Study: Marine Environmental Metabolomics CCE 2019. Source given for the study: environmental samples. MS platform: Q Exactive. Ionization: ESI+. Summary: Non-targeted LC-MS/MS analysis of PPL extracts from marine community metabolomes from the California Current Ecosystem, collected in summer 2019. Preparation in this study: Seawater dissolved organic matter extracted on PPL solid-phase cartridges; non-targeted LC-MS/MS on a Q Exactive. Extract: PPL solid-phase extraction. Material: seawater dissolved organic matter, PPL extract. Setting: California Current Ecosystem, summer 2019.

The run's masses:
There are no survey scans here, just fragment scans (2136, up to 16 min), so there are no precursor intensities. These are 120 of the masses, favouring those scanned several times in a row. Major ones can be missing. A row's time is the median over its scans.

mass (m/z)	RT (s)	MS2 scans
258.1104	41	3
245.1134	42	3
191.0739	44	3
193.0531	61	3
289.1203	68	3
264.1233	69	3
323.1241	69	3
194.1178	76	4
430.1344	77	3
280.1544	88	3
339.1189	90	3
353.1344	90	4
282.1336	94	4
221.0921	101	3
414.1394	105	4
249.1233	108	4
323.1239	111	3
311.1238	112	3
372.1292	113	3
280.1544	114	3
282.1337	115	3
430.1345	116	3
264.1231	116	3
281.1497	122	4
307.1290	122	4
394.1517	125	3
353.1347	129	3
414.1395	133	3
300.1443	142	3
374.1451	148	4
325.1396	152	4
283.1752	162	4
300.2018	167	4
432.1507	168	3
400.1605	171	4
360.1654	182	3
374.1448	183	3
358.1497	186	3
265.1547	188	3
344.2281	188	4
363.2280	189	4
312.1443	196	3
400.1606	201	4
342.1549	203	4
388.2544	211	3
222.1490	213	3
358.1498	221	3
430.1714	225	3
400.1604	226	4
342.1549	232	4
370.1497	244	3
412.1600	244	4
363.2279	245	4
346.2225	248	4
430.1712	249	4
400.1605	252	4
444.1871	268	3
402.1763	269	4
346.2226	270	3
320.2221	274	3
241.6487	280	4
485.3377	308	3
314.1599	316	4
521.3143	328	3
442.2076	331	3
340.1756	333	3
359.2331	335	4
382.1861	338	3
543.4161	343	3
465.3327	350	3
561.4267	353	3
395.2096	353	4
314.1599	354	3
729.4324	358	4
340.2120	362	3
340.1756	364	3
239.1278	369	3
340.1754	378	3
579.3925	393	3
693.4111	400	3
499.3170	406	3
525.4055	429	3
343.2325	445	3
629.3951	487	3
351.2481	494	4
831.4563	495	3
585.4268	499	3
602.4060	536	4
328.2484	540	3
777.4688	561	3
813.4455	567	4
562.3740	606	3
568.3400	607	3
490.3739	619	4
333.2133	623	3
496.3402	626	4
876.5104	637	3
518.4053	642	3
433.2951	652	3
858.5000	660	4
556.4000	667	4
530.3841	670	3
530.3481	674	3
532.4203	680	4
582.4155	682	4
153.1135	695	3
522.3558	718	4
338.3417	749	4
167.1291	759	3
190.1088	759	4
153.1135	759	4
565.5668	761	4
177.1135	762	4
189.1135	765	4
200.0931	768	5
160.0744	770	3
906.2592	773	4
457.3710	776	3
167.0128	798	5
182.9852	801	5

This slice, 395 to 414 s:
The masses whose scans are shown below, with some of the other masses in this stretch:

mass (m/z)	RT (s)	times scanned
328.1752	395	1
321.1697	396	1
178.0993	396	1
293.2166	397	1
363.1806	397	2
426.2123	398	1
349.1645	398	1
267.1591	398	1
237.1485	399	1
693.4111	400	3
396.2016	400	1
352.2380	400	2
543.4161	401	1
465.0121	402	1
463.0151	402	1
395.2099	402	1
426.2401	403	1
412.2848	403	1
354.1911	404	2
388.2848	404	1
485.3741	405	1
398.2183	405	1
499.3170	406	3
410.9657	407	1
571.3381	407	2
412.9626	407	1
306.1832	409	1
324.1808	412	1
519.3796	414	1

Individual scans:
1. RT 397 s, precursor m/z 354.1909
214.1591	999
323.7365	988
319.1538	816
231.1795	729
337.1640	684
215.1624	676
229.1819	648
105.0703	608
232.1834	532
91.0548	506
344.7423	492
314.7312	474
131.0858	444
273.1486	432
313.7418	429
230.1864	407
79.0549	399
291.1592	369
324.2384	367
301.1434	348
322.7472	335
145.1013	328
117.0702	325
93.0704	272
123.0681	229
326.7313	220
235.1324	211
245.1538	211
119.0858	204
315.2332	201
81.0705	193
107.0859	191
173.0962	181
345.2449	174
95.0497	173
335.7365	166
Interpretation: Ion formula probably C18H28NO6+.

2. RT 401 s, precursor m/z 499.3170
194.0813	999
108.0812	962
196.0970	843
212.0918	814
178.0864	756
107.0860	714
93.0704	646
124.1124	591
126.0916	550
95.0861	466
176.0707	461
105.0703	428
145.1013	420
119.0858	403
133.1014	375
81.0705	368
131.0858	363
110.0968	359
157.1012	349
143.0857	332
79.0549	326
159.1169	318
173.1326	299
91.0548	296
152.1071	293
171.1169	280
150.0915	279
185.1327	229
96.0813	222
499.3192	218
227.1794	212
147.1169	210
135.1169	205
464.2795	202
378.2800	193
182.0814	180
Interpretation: Ion formula probably C29H43N2O5+. This scan alone may not settle the call. (p = 0.79).
Peak assignments: 499.3192 C29H43N2O5+ precursor; 378.2800 C26H36NO+; 227.1794 C17H23+; 212.0918 C10H14NO4+; 196.0970 C10H14NO3+; 194.0813 C10H12NO3+; 185.1327 C14H17+; 182.0814 C9H12NO3+; 178.0864 C10H12NO2+; 176.0707 C10H10NO2+; 173.1326 C13H17+; 171.1169 C13H15+; 159.1169 C12H15+; 157.1012 C12H13+; 152.1071 C9H14NO+; 150.0915 C9H12NO+; 147.1169 C11H15+; 143.0857 C11H11+; 135.1169 C10H15+; 131.0858 C10H11+; 126.0916 C7H12NO+; 124.1124 C8H14N+; 119.0858 C9H11+; 110.0968 C7H12N+; 108.0812 C7H10N+; 107.0860 C8H11+; 105.0703 C8H9+; 96.0813 C6H10N+; 95.0861 C7H11+; 93.0704 C7H9+; 91.0548 C7H7+; 81.0705 C6H9+; 79.0549 C6H7+

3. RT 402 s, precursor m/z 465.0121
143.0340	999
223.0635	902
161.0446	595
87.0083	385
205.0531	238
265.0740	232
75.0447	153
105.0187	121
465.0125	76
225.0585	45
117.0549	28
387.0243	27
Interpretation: By mass alone: 105.0187 C3H5O4+, 87.0083 C3H3O3+, 75.0447 C3H7O2+.

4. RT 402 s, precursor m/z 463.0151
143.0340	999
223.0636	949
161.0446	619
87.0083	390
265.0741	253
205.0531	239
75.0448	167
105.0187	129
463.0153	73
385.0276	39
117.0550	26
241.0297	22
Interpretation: By mass alone: 105.0187 C3H5O4+, 87.0083 C3H3O3+, 75.0448 C3H7O2+.

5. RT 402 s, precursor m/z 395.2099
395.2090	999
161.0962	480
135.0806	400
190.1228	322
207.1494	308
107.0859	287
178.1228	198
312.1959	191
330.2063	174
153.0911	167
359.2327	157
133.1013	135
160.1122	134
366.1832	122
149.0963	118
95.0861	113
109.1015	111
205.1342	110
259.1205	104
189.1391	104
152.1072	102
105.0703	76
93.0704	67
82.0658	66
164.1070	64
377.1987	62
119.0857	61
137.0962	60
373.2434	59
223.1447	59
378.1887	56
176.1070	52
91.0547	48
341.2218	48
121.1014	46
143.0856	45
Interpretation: By mass alone: 160.1122 C11H14N+, 152.1072 C9H14NO+, 149.0963 C10H13O+, 143.0856 C11H11+, 137.0962 C9H13O+, 135.0806 C9H11O+, 121.1014 C9H13+, 119.0857 C9H11+, 109.1015 C8H13+, 107.0859 C8H11+, 105.0703 C8H9+, 95.0861 C7H11+, 93.0704 C7H9+, 91.0547 C7H7+, 82.0658 C5H8N+. Formula candidates: C21H32ClN2O3+ 0.21.

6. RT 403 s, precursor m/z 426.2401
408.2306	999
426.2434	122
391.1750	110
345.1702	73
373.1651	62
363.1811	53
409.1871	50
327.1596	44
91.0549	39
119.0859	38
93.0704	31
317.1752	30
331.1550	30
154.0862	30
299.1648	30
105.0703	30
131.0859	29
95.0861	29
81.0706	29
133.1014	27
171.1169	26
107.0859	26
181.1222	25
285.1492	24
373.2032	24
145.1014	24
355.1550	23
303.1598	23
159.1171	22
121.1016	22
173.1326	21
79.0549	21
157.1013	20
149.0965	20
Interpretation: Ion formula probably C24H37KNO3+. This ion alone may not settle the call. (p = 0.57).
Peak assignments: 426.2434 C24H37KNO3+ precursor; 408.2306 C24H35KNO2+

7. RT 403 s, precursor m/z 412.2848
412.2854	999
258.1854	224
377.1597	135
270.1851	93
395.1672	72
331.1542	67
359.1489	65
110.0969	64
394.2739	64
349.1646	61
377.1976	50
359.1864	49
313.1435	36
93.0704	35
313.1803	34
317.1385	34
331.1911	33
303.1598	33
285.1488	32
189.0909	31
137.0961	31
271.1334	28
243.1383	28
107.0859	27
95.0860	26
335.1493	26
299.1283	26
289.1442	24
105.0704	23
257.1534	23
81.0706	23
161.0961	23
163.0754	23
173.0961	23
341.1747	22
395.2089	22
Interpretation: Ion formula C26H38NO3+; adduct and structure open.

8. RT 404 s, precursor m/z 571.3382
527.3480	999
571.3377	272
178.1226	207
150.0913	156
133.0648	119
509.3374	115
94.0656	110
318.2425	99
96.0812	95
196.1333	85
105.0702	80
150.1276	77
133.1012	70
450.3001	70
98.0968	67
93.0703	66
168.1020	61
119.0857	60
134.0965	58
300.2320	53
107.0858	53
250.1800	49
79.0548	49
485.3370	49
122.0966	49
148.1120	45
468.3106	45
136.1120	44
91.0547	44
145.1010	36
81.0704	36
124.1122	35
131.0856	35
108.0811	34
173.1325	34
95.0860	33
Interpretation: Ion C32H47N2O7+, likely [M+H]+ of C32H46N2O7; structure open.

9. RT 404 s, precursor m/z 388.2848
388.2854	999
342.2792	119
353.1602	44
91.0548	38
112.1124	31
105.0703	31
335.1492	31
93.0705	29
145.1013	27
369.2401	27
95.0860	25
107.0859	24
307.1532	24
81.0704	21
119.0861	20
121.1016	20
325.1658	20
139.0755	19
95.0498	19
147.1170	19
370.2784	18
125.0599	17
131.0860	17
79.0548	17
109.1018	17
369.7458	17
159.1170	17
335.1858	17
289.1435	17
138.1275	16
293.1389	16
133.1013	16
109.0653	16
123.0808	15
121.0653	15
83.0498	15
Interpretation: Ion C24H38NO3+, likely [M+H]+ of C24H37NO3; structure open. (p = 0.84).
Peak assignments: 388.2854 C24H38NO3+ precursor; 342.2792 C23H36NO+; 159.1170 C12H15+; 147.1170 C11H15+; 139.0755 C8H11O2+; 138.1275 C9H16N+; 131.0860 C10H11+; 125.0599 C7H9O2+; 123.0808 C8H11O+; 121.1016 C9H13+; 121.0653 C8H9O+; 119.0861 C9H11+; 112.1124 C7H14N+; 109.1018 C8H13+; 109.0653 C7H9O+; 107.0859 C8H11+; 105.0703 C8H9+; 95.0860 C7H11+; 95.0498 C6H7O+; 93.0705 C7H9+; 91.0548 C7H7+; 83.0498 C5H7O+; 81.0704 C6H9+; 79.0548 C6H7+
Structure candidates for C24H37NO3 [M+H]+, most likely first: CC12CCC3C(CC4OC45CC4OC4CC35C)C1CC(N1CCCCC1)C2O 0.06; CC1CCCCC=CCCCCC(C=O)CC(=O)C2C3C(CN2C1=O)C3(C)C 0.04; CC(C)CN1CC2=C(CCC3C2(C)CCC2C(C)(C(=O)O)CCCC23C)C1=O 0.03; something else 0.87

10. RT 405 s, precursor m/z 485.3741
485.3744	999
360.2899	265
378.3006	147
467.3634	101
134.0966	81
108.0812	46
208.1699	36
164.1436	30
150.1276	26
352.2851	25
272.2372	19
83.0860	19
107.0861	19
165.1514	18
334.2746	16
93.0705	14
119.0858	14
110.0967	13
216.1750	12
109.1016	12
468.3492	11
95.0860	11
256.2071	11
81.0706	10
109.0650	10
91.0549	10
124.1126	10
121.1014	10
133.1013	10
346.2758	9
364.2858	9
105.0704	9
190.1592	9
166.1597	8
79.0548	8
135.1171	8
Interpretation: Ion C30H49N2O3+, likely [M+H]+ of C30H48N2O3; structure open. (p = 0.81).
Peak assignments: 485.3744 C30H49N2O3+ precursor; 468.3492 C30H46NO3+; 467.3634 C30H47N2O2+; 378.3006 C23H40NO3+; 360.2899 C23H38NO2+; 352.2851 C21H38NO3+; 334.2746 C21H36NO2+; 256.2071 C18H26N+; 216.1750 C15H22N+; 208.1699 C13H22NO+; 164.1436 C11H18N+; 150.1276 C10H16N+; 134.0966 C9H12N+; 119.0858 C9H11+; 110.0967 C7H12N+; 109.1016 C8H13+; 108.0812 C7H10N+; 107.0861 C8H11+; 95.0860 C7H11+; 93.0705 C7H9+; 83.0860 C6H11+

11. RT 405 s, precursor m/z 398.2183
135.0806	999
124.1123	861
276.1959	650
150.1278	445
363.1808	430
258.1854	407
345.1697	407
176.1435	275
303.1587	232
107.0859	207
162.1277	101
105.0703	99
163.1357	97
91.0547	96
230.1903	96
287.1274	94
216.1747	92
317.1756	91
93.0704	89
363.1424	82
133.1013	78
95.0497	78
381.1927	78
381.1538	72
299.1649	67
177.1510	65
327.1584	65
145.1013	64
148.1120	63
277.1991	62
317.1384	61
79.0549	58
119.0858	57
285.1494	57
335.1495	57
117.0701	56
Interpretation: Ion formula probably C20H32NO7+. (p = 0.82).
Peak assignments: 381.1927 C20H29O7+; 363.1808 C20H27O6+; 345.1697 C20H25O5+; 335.1495 C18H23O6+; 317.1756 C19H25O4+; 317.1384 C18H21O5+; 299.1649 C19H23O3+; 285.1494 C18H21O3+; 276.1959 C17H26NO2+; 258.1854 C17H24NO+; 230.1903 C16H24N+; 216.1747 C15H22N+; 176.1435 C12H18N+; 162.1277 C11H16N+; 150.1278 C10H16N+; 135.0806 C9H11O+; 119.0858 C9H11+; 117.0701 C9H9+; 107.0859 C8H11+; 105.0703 C8H9+; 95.0497 C6H7O+; 93.0704 C7H9+; 91.0547 C7H7+; 79.0549 C6H7+

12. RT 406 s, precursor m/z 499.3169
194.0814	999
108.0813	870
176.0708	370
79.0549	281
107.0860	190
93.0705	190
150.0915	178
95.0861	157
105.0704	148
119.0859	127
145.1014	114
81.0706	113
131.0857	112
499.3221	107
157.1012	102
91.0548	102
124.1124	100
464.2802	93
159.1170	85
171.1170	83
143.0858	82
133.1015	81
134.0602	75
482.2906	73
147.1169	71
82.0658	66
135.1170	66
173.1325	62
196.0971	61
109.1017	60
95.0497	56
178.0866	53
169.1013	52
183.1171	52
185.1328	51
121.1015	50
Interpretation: Ion formula probably C29H43N2O5+. (p = 0.82).
Peak assignments: 499.3221 C29H43N2O5+ precursor; 482.2906 C29H40NO5+; 464.2802 C29H38NO4+; 196.0971 C10H14NO3+; 194.0814 C10H12NO3+; 185.1328 C14H17+; 183.1171 C14H15+; 178.0866 C10H12NO2+; 176.0708 C10H10NO2+; 173.1325 C13H17+; 171.1170 C13H15+; 169.1013 C13H13+; 159.1170 C12H15+; 157.1012 C12H13+; 150.0915 C9H12NO+; 147.1169 C11H15+; 143.0858 C11H11+; 135.1170 C10H15+; 134.0602 C8H8NO+; 131.0857 C10H11+; 124.1124 C8H14N+; 121.1015 C9H13+; 119.0859 C9H11+; 109.1017 C8H13+; 108.0813 C7H10N+; 107.0860 C8H11+; 105.0704 C8H9+; 95.0861 C7H11+; 95.0497 C6H7O+; 93.0705 C7H9+; 91.0548 C7H7+; 82.0658 C5H8N+; 81.0706 C6H9+; 79.0549 C6H7+

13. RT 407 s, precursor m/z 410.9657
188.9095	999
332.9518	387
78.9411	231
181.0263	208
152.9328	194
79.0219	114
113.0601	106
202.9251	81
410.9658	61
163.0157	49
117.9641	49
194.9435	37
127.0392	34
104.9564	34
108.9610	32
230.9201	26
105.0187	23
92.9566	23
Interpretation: Likely inorganic or metal-containing ion. (p = 0.80)

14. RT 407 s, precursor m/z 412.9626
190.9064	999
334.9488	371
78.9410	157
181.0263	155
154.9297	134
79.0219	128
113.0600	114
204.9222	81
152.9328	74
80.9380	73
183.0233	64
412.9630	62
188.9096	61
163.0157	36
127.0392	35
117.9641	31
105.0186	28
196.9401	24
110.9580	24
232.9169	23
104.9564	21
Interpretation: Likely inorganic or metal-containing ion. (p = 0.80)

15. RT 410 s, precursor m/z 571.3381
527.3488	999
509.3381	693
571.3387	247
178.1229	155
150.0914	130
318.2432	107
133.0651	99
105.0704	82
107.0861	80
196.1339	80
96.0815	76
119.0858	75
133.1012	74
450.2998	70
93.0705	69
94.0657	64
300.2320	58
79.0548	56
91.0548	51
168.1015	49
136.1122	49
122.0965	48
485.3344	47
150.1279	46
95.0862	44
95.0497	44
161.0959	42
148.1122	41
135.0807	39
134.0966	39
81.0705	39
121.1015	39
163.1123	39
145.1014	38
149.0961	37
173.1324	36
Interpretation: Ion C32H47N2O7+, likely [M+H]+ of C32H46N2O7; structure open. (p = 0.89).
Peak assignments: 571.3387 C32H47N2O7+ precursor; 527.3488 C31H47N2O5+; 509.3381 C31H45N2O4+; 318.2432 C20H32NO2+; 196.1339 C11H18NO2+; 178.1229 C11H16NO+; 161.0959 C11H13O+; 150.1279 C10H16N+; 150.0914 C9H12NO+; 148.1122 C10H14N+; 136.1122 C9H14N+; 133.0651 C9H9O+; 122.0965 C8H12N+; 119.0858 C9H11+; 107.0861 C8H11+; 105.0704 C8H9+; 96.0815 C6H10N+; 95.0862 C7H11+; 95.0497 C6H7O+; 94.0657 C6H8N+; 93.0705 C7H9+; 91.0548 C7H7+; 79.0548 C6H7+

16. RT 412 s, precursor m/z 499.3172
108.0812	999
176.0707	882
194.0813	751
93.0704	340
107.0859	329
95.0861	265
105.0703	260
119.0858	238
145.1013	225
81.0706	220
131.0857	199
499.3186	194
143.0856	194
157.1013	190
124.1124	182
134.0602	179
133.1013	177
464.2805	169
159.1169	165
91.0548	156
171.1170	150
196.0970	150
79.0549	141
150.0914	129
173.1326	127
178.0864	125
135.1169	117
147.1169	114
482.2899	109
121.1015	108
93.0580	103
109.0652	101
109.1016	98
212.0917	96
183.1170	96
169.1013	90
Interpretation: Ion formula probably C29H43N2O5+. (p = 0.82).
Peak assignments: 499.3186 C29H43N2O5+ precursor; 464.2805 C29H38NO4+; 212.0917 C10H14NO4+; 196.0970 C10H14NO3+; 194.0813 C10H12NO3+; 183.1170 C14H15+; 178.0864 C10H12NO2+; 176.0707 C10H10NO2+; 173.1326 C13H17+; 171.1170 C13H15+; 169.1013 C13H13+; 159.1169 C12H15+; 157.1013 C12H13+; 150.0914 C9H12NO+; 147.1169 C11H15+; 143.0856 C11H11+; 135.1169 C10H15+; 134.0602 C8H8NO+; 131.0857 C10H11+; 124.1124 C8H14N+; 121.1015 C9H13+; 119.0858 C9H11+; 109.1016 C8H13+; 109.0652 C7H9O+; 108.0812 C7H10N+; 107.0859 C8H11+; 105.0703 C8H9+; 95.0861 C7H11+; 93.0704 C7H9+; 93.0580 C6H7N+•; 91.0548 C7H7+; 81.0706 C6H9+; 79.0549 C6H7+

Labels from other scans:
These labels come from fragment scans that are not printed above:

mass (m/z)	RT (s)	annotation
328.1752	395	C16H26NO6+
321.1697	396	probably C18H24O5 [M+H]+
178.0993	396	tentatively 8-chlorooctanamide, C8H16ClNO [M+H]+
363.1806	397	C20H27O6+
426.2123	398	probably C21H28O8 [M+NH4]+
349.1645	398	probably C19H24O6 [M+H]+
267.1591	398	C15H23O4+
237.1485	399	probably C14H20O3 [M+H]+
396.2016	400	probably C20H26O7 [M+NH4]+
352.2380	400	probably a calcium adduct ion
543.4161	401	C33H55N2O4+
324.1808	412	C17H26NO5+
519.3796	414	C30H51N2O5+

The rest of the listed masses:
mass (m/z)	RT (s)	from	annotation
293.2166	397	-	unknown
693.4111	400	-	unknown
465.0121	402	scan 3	unknown
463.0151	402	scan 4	unknown
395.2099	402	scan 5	unknown
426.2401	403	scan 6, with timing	probably [M+K]+ of the molecule that gives 388.2848 (C24H37NO3)
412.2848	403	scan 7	probably C26H38NO3+
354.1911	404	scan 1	tentatively C18H28NO6+
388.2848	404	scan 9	probably C24H37NO3 [M+H]+
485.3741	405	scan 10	probably C30H48N2O3 [M+H]+
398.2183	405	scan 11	tentatively C20H32NO7+
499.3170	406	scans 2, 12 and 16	tentatively C29H43N2O5+
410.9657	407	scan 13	probably an inorganic or metal-containing ion
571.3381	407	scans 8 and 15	probably C32H46N2O7 [M+H]+
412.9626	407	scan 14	probably an inorganic or metal-containing ion
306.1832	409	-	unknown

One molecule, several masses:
- At 404 s, 2 masses probably come from one molecule, C24H37NO3: 388.2848 [M+H]+ and 426.2401 [M+K]+.